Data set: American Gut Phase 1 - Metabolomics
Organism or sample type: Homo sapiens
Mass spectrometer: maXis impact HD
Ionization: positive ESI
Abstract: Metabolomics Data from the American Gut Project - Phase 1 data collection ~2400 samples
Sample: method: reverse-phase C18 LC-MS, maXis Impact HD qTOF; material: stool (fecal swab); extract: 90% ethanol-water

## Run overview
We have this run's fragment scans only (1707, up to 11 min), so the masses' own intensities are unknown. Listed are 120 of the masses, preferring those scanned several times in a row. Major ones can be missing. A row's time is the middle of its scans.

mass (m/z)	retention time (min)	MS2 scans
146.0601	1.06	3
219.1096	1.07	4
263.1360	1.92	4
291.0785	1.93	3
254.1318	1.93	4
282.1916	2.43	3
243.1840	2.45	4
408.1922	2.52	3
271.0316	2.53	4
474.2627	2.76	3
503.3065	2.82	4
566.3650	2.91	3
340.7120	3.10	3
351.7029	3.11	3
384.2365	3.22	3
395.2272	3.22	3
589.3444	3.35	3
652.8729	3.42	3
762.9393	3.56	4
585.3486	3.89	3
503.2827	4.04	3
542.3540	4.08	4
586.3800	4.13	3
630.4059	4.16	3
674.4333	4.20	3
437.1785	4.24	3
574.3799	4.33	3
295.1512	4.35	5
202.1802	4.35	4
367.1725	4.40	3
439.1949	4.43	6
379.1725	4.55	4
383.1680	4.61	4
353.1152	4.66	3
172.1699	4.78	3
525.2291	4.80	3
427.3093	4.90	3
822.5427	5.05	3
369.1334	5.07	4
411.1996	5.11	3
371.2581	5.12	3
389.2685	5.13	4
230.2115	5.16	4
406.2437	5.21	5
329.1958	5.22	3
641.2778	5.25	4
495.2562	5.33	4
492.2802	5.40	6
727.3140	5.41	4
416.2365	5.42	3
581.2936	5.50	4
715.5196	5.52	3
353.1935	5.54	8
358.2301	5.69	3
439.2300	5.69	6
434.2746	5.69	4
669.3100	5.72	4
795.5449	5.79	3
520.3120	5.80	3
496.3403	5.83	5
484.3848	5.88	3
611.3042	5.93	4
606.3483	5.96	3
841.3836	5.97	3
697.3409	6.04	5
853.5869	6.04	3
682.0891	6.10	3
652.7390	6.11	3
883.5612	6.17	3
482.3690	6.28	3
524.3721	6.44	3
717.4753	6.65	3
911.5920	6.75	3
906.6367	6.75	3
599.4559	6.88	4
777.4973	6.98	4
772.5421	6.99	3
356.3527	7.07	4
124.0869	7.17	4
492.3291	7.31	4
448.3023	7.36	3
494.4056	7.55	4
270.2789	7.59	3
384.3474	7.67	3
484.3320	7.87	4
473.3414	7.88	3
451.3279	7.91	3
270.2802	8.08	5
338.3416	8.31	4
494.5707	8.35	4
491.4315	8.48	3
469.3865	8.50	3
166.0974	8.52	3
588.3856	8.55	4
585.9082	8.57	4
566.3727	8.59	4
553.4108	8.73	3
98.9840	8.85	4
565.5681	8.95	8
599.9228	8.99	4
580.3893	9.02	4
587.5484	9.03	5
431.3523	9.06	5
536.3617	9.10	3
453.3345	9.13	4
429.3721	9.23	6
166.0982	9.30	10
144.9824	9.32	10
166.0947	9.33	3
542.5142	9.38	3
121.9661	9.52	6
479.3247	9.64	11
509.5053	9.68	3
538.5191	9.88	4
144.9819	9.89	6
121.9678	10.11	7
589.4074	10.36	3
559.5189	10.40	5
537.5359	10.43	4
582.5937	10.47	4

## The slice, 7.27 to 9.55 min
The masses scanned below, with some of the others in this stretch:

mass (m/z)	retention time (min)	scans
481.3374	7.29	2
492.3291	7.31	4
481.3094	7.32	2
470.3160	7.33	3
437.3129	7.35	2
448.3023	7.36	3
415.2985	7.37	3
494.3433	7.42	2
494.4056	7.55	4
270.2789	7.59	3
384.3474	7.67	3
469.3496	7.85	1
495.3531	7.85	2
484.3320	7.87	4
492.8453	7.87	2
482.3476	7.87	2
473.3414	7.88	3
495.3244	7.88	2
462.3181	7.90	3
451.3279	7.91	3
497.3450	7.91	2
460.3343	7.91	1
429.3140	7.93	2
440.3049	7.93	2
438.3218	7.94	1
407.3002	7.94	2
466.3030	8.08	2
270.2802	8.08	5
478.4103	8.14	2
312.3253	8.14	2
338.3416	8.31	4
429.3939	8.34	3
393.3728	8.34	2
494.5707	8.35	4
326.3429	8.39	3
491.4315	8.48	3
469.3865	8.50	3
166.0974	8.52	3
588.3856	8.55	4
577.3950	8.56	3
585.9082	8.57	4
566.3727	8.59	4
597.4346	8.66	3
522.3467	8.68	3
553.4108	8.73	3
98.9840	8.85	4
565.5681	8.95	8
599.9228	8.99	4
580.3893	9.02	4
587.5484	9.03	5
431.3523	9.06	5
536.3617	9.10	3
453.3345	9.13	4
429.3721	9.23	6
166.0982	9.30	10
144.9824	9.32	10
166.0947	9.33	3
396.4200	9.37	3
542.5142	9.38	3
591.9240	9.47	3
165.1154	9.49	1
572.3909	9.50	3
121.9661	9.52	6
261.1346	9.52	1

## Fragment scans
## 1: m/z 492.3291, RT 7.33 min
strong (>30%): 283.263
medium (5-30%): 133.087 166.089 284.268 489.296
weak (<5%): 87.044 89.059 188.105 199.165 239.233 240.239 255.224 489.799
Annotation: Ion formula probably C28H46NO6+. A better scan would help confirm this. Confidence 0.82.
Annotated peaks: 283.263 C18H35O2+

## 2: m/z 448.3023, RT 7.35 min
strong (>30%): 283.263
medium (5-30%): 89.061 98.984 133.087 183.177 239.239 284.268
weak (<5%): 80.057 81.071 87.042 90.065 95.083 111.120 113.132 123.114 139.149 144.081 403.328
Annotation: Ion formula probably C26H42NO5+. A better scan would help confirm this. Confidence 0.86.
Annotated peaks: 81.071 C6H9+; 139.149 C10H19+; 144.081 C10H10N+; 283.263 C18H35O2+

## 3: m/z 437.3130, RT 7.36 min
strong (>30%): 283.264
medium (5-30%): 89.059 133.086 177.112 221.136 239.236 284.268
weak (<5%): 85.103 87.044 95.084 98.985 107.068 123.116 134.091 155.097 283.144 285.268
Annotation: Ion formula probably C28H41N2O2+. A better scan would help confirm this. Confidence 0.78.
Annotated peaks: 239.236 C16H31O+; 283.264 C18H35O2+

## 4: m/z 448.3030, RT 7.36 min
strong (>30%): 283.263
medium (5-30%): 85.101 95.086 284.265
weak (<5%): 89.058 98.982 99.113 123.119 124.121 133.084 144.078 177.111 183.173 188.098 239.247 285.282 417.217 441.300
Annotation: Ion formula probably C26H42NO5+. A better scan would help confirm this. Confidence 0.87.
Annotated peaks: 85.101 C6H13+; 95.086 C7H11+; 283.263 C18H35O2+

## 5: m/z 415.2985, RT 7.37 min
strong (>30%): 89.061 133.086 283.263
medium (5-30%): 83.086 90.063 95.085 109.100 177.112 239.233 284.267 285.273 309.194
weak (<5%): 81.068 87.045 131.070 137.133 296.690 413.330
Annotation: Small ions: 95.085 C7H11+, 83.086 C6H11+.

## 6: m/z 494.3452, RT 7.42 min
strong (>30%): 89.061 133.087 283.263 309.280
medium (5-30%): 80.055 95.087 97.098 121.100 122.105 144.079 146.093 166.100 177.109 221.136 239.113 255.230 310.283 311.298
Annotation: Ion formula probably C28H48NO6+. A better scan would help confirm this. Confidence 0.78.
Annotated peaks: 121.100 C9H13+; 255.230 C16H31O2+; 283.263 C18H35O2+; 309.280 C20H37O2+

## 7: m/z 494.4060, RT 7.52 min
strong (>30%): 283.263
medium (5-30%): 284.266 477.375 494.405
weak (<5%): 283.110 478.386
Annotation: The ion is C26H56NO7+. Much of the strong signal is not assigned to this ion.

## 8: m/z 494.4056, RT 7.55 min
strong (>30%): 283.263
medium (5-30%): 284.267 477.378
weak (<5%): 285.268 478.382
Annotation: The ion is C26H56NO7+. Much of the strong signal is not assigned to this ion.

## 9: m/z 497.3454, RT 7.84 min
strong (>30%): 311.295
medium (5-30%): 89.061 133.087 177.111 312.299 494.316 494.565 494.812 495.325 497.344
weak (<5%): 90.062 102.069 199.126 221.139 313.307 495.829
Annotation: Ion formula probably C26H50NaO7+. Another ion of the same compound would help confirm this. Confidence 0.69.
Annotated peaks: 311.295 C20H39O2+; 497.344 precursor

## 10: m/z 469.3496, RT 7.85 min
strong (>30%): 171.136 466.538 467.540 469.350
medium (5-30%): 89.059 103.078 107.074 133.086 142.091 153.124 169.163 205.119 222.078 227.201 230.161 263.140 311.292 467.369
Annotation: Small ions: 89.059 C4H9O2+. Commonly read as 89.059 (polyethylene glycol unit), though other structures fit.

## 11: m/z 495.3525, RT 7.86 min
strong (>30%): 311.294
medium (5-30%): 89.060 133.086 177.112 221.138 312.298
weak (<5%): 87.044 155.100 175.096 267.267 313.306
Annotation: Ion formula probably C24H52N2O6P+. A better scan would help confirm this. Confidence 0.72.
Annotated peaks: 311.294 C20H39O2+

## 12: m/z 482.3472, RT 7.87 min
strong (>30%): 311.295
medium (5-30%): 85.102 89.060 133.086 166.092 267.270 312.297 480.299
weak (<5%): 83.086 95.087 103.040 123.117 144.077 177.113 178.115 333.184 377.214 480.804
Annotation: Ranked ion formulas (unconfirmed): C27H48NO6+ 0.39. Small ions: 89.060 C4H9O2+.

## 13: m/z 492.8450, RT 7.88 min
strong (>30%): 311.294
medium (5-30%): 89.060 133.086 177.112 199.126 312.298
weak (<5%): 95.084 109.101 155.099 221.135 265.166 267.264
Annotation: Small ions: 89.060 C4H9O2+.

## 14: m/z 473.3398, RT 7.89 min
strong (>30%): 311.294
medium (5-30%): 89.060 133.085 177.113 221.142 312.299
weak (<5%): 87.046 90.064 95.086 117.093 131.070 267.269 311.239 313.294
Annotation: Tentatively Phylloquinone, CC(=CCC1=C(C)C(=O)c2ccccc2C1=O)CCCC(C)CCCC(C)CCCC(C)C or a related isomer (C31H46O2, [M+Na]+). A better scan would help confirm this. Confidence 0.53.
Annotated peaks: 95.086 C7H11+; 311.294 C20H39O2+

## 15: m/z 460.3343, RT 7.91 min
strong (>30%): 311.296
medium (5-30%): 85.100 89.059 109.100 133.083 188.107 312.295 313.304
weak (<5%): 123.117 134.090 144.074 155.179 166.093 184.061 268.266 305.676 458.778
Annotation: Small ions: 109.100 C8H13+, 89.059 C4H9O2+, 85.100 C6H13+.

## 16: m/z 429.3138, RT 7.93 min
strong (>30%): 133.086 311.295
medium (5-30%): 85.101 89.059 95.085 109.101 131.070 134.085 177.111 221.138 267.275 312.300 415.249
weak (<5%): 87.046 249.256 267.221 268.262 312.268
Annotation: Ion formula probably C26H41N2O3+. A better scan would help confirm this.

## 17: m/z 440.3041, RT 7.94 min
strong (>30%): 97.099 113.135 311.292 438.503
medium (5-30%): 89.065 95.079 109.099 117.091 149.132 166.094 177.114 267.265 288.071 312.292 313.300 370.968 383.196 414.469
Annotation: Small ions: 149.132 C11H17+.

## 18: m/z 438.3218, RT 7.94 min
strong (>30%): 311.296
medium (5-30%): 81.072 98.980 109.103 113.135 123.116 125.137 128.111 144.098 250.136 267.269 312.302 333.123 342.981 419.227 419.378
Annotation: Ion formula probably C25H44NO5+. Confidence 0.61.
Annotated peaks: 123.116 C9H15+; 267.269 C18H35O+; 311.296 C20H39O2+

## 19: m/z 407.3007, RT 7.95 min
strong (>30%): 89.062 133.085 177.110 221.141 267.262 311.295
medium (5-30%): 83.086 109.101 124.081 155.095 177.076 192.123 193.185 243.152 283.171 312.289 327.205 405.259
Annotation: Ion formula probably C21H43O7+. Much of the strong signal is not assigned to this ion.

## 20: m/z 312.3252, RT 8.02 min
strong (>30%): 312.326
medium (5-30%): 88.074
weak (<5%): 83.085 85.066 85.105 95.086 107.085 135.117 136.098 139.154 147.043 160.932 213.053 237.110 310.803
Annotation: The ion is C20H42NO+. A better scan would help confirm this.

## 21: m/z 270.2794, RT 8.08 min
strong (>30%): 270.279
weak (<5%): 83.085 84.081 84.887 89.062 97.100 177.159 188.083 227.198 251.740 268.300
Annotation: C17H36NO+; most likely C17H35NO as [M+H]+. No structure assigned.

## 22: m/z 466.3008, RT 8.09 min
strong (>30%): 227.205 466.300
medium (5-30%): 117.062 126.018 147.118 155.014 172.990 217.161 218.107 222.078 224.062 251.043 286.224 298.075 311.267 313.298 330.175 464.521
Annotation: Ion formula probably C26H44NO4S+. A better scan would help confirm this.

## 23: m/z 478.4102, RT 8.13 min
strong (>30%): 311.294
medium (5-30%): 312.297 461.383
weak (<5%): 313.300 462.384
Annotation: The ion is C26H56NO6+. Much of the strong signal is not assigned to this ion.

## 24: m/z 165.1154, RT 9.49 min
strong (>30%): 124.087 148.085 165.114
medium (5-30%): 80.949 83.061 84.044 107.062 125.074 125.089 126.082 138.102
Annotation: No confident match or formula.

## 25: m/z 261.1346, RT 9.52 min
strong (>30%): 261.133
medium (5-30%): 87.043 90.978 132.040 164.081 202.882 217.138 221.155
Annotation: Ion formula probably C13H17N4O2+. A better scan would help confirm this.

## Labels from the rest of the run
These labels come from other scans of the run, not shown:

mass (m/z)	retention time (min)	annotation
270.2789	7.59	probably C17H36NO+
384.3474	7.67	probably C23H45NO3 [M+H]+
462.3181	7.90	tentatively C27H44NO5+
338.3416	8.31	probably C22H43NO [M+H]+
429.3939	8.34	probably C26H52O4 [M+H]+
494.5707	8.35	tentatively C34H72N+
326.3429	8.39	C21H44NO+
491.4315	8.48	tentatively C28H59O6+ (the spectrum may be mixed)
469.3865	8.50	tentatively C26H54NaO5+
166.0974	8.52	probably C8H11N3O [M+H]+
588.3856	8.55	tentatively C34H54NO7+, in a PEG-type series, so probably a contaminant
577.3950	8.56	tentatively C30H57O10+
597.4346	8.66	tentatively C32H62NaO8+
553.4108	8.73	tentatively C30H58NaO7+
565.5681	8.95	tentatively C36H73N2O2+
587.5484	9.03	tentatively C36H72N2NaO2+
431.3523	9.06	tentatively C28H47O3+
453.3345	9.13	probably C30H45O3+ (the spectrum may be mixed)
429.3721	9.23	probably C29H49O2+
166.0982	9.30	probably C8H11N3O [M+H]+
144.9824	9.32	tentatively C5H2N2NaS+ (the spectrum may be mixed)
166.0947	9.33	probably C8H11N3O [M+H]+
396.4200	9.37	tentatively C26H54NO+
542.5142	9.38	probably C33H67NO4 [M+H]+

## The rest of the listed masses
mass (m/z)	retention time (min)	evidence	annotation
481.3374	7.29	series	likely an ethoxylated polymer, in a series 44.026 Da apart in neutral mass
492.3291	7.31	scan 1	tentatively C28H46NO6+
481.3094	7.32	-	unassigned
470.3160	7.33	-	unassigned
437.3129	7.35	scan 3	tentatively C28H41N2O2+
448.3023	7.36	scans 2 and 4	tentatively C26H42NO5+
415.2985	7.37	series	likely an ethoxylated polymer, in a series 44.026 Da apart in neutral mass
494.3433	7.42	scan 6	tentatively C28H48NO6+
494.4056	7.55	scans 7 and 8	probably C26H56NO7+ (the spectrum may be mixed)
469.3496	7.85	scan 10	unassigned
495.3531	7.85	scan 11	tentatively C24H52N2O6P+
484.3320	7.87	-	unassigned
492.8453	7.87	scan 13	unassigned
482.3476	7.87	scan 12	unassigned
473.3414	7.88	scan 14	tentatively Phylloquinone or an isomer, C31H46O2 [M+Na]+, though it lies in a PEG-type series
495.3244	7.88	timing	probably [M+2Na-H]+ of the molecule that gives 473.3414 (tentatively Phylloquinone or an isomer), though it lies in a PEG-type series
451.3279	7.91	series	likely an ethoxylated polymer, in a series 44.026 Da apart in neutral mass
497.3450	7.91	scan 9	tentatively C26H50NaO7+
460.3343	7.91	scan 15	unassigned
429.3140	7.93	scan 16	tentatively C26H41N2O3+
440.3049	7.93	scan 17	unassigned
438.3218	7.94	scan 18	tentatively C25H44NO5+
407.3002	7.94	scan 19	tentatively C21H43O7+ (the spectrum may be mixed), in a PEG-type series, so probably a contaminant
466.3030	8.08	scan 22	tentatively C26H44NO4S+
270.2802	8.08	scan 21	probably C17H35NO [M+H]+
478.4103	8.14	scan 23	probably C26H56NO6+ (the spectrum may be mixed)
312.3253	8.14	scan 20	probably C20H42NO+
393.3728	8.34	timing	probably [M+H-2H2O]+ of the molecule that gives 429.3939 (C26H52O4)
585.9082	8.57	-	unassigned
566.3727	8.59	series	likely an ethoxylated polymer, in a series 44.026 Da apart in neutral mass
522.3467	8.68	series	likely an ethoxylated polymer, in a series 44.026 Da apart in neutral mass
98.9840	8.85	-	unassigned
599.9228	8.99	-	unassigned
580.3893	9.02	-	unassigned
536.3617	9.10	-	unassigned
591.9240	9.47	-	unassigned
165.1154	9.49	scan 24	unassigned
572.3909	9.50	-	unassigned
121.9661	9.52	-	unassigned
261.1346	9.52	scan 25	tentatively C13H17N4O2+

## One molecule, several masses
- At 7.88 min, 2 masses probably come from one molecule, tentatively Phylloquinone or an isomer (C31H46O2), though it lies in a PEG-type series: 473.3414 [M+Na]+ and 495.3244 [M+2Na-H]+.
- At 8.34 min, 2 masses probably come from one molecule, C26H52O4: 429.3939 [M+H]+ and 393.3728 [M+H-2H2O]+.